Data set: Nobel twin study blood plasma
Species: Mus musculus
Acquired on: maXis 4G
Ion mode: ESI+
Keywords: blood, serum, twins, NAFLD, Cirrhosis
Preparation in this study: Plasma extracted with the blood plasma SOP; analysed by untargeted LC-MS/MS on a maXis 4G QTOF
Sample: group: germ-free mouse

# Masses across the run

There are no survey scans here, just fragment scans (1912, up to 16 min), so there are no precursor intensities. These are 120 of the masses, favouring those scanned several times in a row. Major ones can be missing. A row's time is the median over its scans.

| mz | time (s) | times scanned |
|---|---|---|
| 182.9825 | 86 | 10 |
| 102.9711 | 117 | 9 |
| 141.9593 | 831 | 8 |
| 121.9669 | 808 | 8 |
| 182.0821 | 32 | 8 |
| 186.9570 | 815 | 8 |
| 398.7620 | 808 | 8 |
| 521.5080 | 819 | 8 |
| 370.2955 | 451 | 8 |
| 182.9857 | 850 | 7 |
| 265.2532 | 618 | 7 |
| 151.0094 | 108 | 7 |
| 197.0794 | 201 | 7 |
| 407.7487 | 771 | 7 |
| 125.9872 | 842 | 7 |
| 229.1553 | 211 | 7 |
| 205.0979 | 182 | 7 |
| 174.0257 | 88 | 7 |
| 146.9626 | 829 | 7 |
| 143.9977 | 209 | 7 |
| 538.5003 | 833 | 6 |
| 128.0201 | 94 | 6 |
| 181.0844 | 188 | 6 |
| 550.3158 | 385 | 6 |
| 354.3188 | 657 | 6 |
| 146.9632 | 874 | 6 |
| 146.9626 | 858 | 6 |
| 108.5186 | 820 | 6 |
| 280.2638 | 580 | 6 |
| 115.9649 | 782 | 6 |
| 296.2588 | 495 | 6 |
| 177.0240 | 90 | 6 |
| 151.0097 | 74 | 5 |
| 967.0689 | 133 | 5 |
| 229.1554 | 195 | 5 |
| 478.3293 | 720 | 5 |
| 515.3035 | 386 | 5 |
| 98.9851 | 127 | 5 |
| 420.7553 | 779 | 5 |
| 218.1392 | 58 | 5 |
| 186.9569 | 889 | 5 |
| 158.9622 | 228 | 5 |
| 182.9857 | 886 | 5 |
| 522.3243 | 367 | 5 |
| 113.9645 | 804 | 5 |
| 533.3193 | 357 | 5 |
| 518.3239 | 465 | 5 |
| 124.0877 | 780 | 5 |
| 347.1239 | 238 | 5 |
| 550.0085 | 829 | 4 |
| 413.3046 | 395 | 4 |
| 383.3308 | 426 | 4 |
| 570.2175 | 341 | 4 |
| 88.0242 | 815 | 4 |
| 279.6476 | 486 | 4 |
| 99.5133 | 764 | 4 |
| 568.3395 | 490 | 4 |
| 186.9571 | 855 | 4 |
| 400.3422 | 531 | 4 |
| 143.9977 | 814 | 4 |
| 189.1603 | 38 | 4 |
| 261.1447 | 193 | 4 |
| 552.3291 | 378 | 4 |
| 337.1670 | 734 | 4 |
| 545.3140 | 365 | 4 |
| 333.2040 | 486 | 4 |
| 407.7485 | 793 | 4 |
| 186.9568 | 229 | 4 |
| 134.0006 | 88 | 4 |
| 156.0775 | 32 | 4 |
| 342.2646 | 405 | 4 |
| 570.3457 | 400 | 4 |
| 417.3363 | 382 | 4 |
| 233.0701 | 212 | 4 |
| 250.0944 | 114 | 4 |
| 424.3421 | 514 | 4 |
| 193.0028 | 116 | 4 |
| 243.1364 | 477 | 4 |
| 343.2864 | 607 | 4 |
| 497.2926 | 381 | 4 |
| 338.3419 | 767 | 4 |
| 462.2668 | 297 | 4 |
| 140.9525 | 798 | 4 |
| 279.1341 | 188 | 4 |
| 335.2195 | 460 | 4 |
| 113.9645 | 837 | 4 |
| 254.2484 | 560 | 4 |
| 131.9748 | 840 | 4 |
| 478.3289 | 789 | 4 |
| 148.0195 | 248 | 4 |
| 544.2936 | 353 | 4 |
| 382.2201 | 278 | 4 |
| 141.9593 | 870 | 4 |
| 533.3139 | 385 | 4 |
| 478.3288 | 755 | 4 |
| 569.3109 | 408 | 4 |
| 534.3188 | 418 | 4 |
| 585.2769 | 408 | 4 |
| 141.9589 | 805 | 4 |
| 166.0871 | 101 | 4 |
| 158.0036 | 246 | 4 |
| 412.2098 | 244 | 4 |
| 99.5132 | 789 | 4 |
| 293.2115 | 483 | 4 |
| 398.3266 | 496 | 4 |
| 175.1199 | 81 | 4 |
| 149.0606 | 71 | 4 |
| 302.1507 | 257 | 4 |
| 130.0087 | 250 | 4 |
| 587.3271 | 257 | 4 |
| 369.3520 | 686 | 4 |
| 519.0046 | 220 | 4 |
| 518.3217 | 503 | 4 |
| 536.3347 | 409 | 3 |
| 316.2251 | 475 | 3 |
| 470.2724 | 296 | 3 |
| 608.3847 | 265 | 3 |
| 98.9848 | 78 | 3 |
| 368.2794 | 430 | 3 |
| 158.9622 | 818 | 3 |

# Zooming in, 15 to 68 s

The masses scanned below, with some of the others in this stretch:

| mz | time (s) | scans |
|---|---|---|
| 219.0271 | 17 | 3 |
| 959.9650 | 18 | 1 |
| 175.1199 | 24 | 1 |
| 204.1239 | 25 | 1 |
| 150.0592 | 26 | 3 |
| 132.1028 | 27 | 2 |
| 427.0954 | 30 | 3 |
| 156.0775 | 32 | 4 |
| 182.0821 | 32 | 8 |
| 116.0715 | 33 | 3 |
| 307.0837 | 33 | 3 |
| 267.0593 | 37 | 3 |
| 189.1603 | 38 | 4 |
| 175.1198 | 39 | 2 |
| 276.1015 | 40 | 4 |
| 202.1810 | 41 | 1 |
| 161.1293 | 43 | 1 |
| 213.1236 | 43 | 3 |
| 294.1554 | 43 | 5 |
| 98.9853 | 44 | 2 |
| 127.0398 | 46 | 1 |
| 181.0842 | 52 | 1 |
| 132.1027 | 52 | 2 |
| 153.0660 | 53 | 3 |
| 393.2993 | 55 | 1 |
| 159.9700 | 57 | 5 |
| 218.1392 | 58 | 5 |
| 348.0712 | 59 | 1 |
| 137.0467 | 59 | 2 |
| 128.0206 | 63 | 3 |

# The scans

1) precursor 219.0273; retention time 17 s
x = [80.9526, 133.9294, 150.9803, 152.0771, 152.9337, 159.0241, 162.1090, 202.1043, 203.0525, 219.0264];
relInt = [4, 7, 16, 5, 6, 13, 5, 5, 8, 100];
No formula scored well. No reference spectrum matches.

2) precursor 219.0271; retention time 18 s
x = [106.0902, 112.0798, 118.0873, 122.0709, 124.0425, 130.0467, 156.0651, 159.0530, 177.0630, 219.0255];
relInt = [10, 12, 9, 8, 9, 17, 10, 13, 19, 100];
No formula scored well. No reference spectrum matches.

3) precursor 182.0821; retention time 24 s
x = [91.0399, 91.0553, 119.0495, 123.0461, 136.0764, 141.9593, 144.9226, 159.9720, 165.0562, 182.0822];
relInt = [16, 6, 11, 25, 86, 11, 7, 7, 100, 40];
Neutral losses: NH3 to 165.0562, CH2O2 to 136.0764. Formula candidates: C9H12NO3+ 0.78. The first would be C9H11NO3 as [M+H]+. If C9H12NO3+: fragments: 165.0562 C9H9O3+, 136.0764 C8H10NO+, 119.0495 C8H7O+, 91.0553 C7H7+, 91.0399 C3H7O3+. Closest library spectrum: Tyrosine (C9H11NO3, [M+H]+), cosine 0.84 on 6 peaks; too weak to name it.

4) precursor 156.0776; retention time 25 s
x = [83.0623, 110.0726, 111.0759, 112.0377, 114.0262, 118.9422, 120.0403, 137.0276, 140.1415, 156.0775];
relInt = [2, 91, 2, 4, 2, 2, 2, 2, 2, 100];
Likely formula C6H9N3O2 ([M+H]+, ion C6H10N3O2+). A better scan would help confirm this. Confidence 0.78.
Chance of each structure for C6H9N3O2 [M+H]+: 3-(1-Pyrazolyl)-alanine, NC(Cn1cccn1)C(=O)O, p=18% | histidine, NC(Cc1c[nH]cn1)C(=O)O, p=5% | none of these, p=77%
Annotated peaks: 110.0726 C5H8N3+ loss of CH2O2 | 156.0775 C6H10N3O2+ precursor

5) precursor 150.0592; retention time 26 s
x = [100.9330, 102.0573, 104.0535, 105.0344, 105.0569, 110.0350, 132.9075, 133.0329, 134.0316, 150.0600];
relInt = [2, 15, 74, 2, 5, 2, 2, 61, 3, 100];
Likely formula C5H11NO2S ([M+H]+, ion C5H12NO2S+). A better scan would help confirm this. Confidence 0.85.
Chance of each structure for C5H11NO2S [M+H]+: Methionine, CSCCC(N)C(=O)O, p=30% | none of these, p=70%
Annotated peaks: 104.0535 C4H10NS+ loss of CH2O2 | 133.0329 C5H9O2S+ loss of NH3 | 150.0600 C5H12NO2S+ precursor

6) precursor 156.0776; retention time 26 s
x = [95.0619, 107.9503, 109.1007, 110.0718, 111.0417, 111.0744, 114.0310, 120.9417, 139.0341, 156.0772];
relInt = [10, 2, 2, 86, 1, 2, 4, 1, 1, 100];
Likely formula C6H9N3O2 ([M+H]+, ion C6H10N3O2+). A better scan would help confirm this. Confidence 0.74.
Chance of each structure for C6H9N3O2 [M+H]+: 3-(1-Pyrazolyl)-alanine, NC(Cn1cccn1)C(=O)O, p=18% | histidine, NC(Cc1c[nH]cn1)C(=O)O, p=5% | none of these, p=77%
Annotated peaks: 110.0718 C5H8N3+ loss of CH2O2 | 114.0310 C3H4N3O2+ loss of C3H6 | 156.0772 C6H10N3O2+ precursor

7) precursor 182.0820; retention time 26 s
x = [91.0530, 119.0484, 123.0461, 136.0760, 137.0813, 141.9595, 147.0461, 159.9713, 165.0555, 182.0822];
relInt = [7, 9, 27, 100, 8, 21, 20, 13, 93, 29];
[M+H]+ of C9H11NO3: Tyrosine, NC(Cc1ccc(O)cc1)C(=O)O. A better scan would help confirm this. Confidence 0.91.
Chance of each structure for C9H11NO3 [M+H]+: Tyrosine, NC(Cc1ccc(O)cc1)C(=O)O, p=91% | none of these, p=9%
Annotated peaks: 136.0760 C8H10NO+ tyrosine immonium | 165.0555 C9H9O3+ loss of NH3 | 182.0822 C9H12NO3+ precursor

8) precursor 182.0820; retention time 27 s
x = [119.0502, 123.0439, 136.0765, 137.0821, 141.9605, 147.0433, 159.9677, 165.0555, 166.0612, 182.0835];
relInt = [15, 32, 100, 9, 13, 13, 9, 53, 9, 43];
Neutral losses: NH3 to 165.0555, CH2O2 to 136.0765. Formula candidates: C9H12NO3+ 0.78. The first would be C9H11NO3 as [M+H]+. If C9H12NO3+: fragment formulas: 165.0555 C9H9O3+, 136.0765 C8H10NO+, 123.0439 C7H7O2+, 119.0502 C8H7O+. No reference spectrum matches.

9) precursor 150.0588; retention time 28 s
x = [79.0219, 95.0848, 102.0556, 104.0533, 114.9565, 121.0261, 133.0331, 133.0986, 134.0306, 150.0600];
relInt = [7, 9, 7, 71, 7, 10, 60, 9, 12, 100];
[M+H]+ of C5H11NO2S, probably Methionine, CSCCC(N)C(=O)O. Confidence 0.74. Class: Carboxylic acids and derivatives. A better scan would help confirm this.
Chance of each structure for C5H11NO2S [M+H]+: Methionine, CSCCC(N)C(=O)O, p=74% | none of these, p=26%
Annotated peaks: 79.0219 C2H7OS+ loss of C3H5NO | 102.0556 C4H8NO2+ loss of CH4S | 104.0533 C4H10NS+ loss of CH2O2 | 133.0331 C5H9O2S+ loss of NH3 | 150.0600 C5H12NO2S+ precursor

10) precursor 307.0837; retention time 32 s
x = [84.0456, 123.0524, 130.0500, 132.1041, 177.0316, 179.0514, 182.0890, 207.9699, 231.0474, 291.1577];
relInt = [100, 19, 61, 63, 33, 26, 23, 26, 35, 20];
Fragments with one fitting formula: 84.0456 C4H6NO+. Often a marker: 84.0456 (glutamate or glutamine fragment); isomers are possible. No formula scored well. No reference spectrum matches.

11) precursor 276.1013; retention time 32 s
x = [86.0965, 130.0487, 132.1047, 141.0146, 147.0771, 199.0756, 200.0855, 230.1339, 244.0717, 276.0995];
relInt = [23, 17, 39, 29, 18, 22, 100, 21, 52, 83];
Fragments with one fitting formula: 147.0771 C5H11N2O3+, 86.0965 C5H12N+. Often a marker: 86.0965 (leucine or isoleucine immonium); isomers are possible. No formula scored well. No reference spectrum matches.

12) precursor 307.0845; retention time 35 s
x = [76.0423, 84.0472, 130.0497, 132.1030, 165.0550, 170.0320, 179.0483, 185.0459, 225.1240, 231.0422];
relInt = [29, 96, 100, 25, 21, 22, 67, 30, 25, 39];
No formula scored well. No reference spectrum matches.

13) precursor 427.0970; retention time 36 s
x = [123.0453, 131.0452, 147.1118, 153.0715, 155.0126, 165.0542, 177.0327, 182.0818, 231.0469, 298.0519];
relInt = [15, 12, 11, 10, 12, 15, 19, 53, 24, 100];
Fragments with one fitting formula: 123.0453 C7H7O2+. No formula scored well. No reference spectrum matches.

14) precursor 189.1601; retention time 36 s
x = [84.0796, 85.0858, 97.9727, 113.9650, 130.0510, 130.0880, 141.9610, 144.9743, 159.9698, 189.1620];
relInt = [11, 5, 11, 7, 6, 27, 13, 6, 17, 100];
Ion formula C9H21N2O2+; adduct and structure open. A better scan would help confirm this.

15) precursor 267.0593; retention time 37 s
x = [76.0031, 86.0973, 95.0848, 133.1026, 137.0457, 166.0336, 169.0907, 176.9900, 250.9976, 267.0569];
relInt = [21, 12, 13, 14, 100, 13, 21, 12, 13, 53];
No formula scored well. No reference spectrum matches.

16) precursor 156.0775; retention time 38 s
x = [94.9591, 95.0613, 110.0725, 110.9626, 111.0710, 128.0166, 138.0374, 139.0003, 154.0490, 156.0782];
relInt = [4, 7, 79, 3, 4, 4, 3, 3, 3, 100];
Tentatively 3-(1-Pyrazolyl)-alanine, NC(Cn1cccn1)C(=O)O or a related isomer (C6H9N3O2, [M+H]+). A better scan would help confirm this. Confidence 0.55.
Chance of each structure for C6H9N3O2 [M+H]+: 3-(1-Pyrazolyl)-alanine, NC(Cn1cccn1)C(=O)O, p=46% | none of these, p=54%
Annotated peaks: 95.0613 C5H7N2+ loss of CH3NO2 | 110.0725 C5H8N3+ loss of CH2O2 | 156.0782 C6H10N3O2+ precursor

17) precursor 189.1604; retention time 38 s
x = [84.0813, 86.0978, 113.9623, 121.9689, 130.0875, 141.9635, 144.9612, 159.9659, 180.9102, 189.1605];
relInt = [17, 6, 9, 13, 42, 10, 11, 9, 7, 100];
Best ion formula, uncertain: C9H21N2O2+.

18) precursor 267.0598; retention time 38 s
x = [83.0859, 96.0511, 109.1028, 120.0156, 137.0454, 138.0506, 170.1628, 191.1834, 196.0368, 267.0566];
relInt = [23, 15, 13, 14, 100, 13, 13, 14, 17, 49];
Formula candidates: C11H11N2O6+ 0.10. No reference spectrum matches.

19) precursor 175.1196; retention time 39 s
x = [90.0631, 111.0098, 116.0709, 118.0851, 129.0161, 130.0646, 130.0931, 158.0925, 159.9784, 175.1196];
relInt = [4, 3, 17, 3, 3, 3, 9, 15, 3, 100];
Likely formula C6H14N4O2 ([M+H]+, ion C6H15N4O2+). A better scan would help confirm this. Confidence 0.85.
Chance of each structure for C6H14N4O2 [M+H]+: Arginine, NC(N)=NCCCC(N)C(=O)O, p=40% | 3-amino-5-(diaminomethylideneamino)pentanoic acid, N=C(N)NCCC(N)CC(=O)O, p=4% | 2,2-dihydroxyhexanediimidamide, N=C(N)CCCC(O)(O)C(=N)N, p=4% | none of these, p=52%
Annotated peaks: 116.0709 C5H10NO2+ loss of CH5N3 | 158.0925 C6H12N3O2+ loss of NH3 | 175.1196 C6H15N4O2+ precursor

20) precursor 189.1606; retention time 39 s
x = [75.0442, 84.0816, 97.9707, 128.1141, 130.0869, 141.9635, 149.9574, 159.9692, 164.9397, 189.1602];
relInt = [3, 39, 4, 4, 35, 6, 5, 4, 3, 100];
Best ion formula, uncertain: C9H21N2O2+. A better scan would help confirm this. Confidence 0.83.
Annotated peaks: 75.0442 C3H7O2+ | 84.0816 C5H10N+ | 130.0869 C6H12NO2+ loss of C3H9N | 189.1602 C9H21N2O2+ precursor

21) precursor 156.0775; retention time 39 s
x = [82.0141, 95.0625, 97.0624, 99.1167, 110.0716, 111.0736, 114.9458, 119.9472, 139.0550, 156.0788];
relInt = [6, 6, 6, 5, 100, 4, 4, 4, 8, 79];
Best ion formula, uncertain: C6H10N3O2+. A better scan would help confirm this. Confidence 0.73.
Chance of each structure for C6H9N3O2 [M+H]+: 3-(1-Pyrazolyl)-alanine, NC(Cn1cccn1)C(=O)O, p=36% | none of these, p=64%
Annotated peaks: 110.0716 C5H8N3+ loss of CH2O2 | 156.0788 C6H10N3O2+ precursor

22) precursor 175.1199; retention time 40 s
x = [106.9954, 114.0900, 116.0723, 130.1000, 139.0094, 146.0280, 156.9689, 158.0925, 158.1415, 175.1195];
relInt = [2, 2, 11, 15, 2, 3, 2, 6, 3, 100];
Best ion formula, uncertain: C6H15N4O2+. A better scan would help confirm this.

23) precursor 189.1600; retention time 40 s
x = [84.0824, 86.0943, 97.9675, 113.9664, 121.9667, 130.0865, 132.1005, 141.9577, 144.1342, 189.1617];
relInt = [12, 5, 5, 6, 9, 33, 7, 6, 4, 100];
Ion formula C9H21N2O2+; adduct and structure open.

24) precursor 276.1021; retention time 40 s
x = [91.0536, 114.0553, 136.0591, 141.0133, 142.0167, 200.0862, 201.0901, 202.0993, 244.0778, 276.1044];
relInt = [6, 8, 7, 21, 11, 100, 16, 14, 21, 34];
Neutral losses: CH4O to 244.0778. Fragments with one fitting formula: 114.0553 C5H8NO2+. No formula scored well. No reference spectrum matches.

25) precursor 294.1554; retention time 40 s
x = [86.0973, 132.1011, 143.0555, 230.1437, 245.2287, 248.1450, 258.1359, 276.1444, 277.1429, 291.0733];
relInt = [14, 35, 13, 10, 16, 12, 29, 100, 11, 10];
Likely formula C12H23NO7 ([M+H]+, ion C12H24NO7+). Confidence 0.75. Class: Carboxylic acids and derivatives.
Chance of each structure for C12H23NO7 [M+H]+: Fructosyl isoleucine, CCC(C)C(NC1(CO)OC(CO)C(O)C1O)C(=O)O, p=10% | none of these, p=90%
Annotated peaks: 86.0973 C5H12N+ | 258.1359 C12H20NO5+ loss of 2 H2O | 276.1444 C12H22NO6+ loss of H2O

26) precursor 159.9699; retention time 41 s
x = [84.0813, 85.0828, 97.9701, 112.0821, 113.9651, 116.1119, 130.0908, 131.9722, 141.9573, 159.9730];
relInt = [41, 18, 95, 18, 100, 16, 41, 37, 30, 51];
Neutral losses: CH2O2 to 113.9651. No formula scored well. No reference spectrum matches.

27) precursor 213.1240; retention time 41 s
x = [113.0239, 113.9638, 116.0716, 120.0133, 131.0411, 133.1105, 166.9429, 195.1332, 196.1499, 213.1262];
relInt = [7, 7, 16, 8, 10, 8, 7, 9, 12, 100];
Fragments with one fitting formula: 116.0716 C5H10NO2+, 113.0239 C5H5O3+. No formula scored well. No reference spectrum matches.

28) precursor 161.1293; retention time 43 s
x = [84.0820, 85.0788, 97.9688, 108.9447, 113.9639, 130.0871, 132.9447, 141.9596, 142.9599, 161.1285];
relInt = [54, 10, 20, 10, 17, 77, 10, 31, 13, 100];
Ion formula C7H17N2O2+; adduct and structure open. Confidence 0.92. Class: Carboxylic acids and derivatives.
Annotated peaks: 84.0820 C5H10N+ loss of C2H7NO2 | 130.0871 C6H12NO2+ loss of CH5N | 161.1285 C7H17N2O2+ precursor

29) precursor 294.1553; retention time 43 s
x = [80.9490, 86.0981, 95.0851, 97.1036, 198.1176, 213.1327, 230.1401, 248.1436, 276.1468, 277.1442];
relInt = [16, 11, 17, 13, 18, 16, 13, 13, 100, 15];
Likely formula C12H23NO7 ([M+H]+, ion C12H24NO7+). A better scan would help confirm this. Confidence 0.75.
Annotated peaks: 95.0851 C7H11+ | 230.1401 C11H20NO4+ loss of CH2O2 + H2O | 276.1468 C12H22NO6+ loss of H2O

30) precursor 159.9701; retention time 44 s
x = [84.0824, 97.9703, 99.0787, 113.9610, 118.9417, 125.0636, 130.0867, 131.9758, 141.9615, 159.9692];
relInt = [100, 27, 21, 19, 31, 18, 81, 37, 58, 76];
Best ion formula, uncertain: C4H2NO4S+. A better scan would help confirm this. Much of the strong signal is not assigned to this ion.

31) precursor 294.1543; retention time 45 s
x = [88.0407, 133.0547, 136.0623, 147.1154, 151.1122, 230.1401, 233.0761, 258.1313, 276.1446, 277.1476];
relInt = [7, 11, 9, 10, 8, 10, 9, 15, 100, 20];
Likely formula C12H23NO7 ([M+H]+, ion C12H24NO7+). Confidence 0.79.
Annotated peaks: 151.1122 C10H15O+ | 230.1401 C11H20NO4+ loss of CH2O2 + H2O | 276.1446 C12H22NO6+ loss of H2O

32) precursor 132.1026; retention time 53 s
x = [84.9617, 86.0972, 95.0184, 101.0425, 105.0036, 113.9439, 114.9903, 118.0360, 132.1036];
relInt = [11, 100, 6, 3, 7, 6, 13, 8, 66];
Likely formula C6H13NO2 ([M+H]+, ion C6H14NO2+). Confidence 0.70.
Chance of each structure for C6H13NO2 [M+H]+: Leucine, CC(C)CC(N)C(=O)O, p=17% | Isoleucine, CCC(C)C(N)C(=O)O, p=3% | none of these, p=80%
Annotated peaks: 86.0972 C5H12N+ loss of CH2O2 | 132.1036 C6H14NO2+ precursor

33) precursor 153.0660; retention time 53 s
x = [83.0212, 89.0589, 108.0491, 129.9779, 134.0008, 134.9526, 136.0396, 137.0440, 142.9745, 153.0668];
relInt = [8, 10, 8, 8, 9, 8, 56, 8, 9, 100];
Likely formula C7H8N2O2 ([M+H]+, ion C7H9N2O2+).

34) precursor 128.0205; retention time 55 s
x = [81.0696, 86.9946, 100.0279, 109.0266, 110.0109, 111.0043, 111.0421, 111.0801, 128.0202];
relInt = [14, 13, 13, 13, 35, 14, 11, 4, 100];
Neutral losses: H2O to 110.0109. No formula scored well. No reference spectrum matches.

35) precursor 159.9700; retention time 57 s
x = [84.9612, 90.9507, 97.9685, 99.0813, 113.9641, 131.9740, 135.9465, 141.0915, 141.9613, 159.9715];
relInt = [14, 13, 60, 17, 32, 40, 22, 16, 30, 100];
Likely inorganic or metal-containing ion. Confidence 0.65.

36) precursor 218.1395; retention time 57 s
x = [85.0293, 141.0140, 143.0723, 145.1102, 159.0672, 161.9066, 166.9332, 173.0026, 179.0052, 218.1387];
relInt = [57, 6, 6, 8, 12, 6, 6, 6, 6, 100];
Ion formula C10H20NO4+; adduct and structure open. A better scan would help confirm this. Confidence 0.95.
Annotated peaks: 85.0293 C4H5O2+ | 218.1387 C10H20NO4+ precursor

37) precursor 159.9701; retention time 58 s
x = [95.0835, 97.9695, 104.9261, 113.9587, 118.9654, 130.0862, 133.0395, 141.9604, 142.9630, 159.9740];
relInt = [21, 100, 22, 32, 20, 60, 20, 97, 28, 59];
Neutral losses: H2O to 141.9604. No formula scored well. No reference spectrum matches.

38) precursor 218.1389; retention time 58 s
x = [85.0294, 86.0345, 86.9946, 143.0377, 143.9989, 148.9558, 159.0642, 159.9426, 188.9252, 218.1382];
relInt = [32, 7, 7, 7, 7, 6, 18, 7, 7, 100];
Ion formula C10H20NO4+; adduct and structure open.

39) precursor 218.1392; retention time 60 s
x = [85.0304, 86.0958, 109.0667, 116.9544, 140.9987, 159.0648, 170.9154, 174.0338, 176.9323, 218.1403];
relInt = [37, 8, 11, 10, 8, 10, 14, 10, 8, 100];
Ion formula C10H20NO4+; adduct and structure open. A better scan would help confirm this.

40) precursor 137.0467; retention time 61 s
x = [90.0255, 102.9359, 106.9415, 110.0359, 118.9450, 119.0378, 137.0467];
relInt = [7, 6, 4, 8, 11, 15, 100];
Best ion formula, uncertain: C5H5N4O+. May be an in-source fragment.

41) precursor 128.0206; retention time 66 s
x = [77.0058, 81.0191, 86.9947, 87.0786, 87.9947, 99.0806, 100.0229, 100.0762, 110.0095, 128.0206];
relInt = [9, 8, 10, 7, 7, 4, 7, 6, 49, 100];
Neutral losses: H2O to 110.0095. No formula scored well. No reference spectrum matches.

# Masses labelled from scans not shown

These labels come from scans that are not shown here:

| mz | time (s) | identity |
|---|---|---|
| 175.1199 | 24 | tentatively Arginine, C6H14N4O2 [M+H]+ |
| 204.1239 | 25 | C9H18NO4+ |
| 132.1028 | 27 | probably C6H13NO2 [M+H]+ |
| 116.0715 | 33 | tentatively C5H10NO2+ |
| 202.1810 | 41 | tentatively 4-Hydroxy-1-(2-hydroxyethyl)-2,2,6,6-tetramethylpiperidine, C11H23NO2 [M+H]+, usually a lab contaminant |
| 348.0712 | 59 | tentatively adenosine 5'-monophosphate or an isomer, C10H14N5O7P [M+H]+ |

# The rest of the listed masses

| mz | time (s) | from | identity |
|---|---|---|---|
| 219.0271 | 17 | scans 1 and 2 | unknown |
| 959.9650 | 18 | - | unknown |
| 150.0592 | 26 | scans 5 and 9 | likely Methionine, C5H11NO2S [M+H]+ |
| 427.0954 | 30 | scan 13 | unknown |
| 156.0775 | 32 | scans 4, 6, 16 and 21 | tentatively 3-(1-Pyrazolyl)-alanine or an isomer, C6H9N3O2 [M+H]+ |
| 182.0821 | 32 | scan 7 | likely Tyrosine, C9H11NO3 [M+H]+ |
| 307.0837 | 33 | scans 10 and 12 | unknown |
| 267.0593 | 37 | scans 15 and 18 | unknown |
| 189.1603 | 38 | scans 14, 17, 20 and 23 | probably C9H21N2O2+ |
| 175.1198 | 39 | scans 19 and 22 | probably C6H14N4O2 [M+H]+ |
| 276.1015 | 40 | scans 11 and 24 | unknown |
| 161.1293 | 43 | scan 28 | C7H17N2O2+ |
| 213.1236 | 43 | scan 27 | unknown |
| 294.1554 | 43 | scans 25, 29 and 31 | probably C12H23NO7 [M+H]+ |
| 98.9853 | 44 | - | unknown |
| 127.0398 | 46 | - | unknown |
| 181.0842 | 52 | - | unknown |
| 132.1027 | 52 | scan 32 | probably C6H13NO2 [M+H]+ |
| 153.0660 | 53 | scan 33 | probably C7H8N2O2 [M+H]+ |
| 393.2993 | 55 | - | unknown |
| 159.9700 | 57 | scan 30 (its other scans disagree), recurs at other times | tentatively C4H2NO4S+ (the spectrum may be mixed) (perhaps background, or a peak's tail) |
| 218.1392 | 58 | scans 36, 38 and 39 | probably C10H20NO4+ |
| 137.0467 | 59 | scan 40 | tentatively C5H5N4O+ |
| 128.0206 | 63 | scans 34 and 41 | unknown |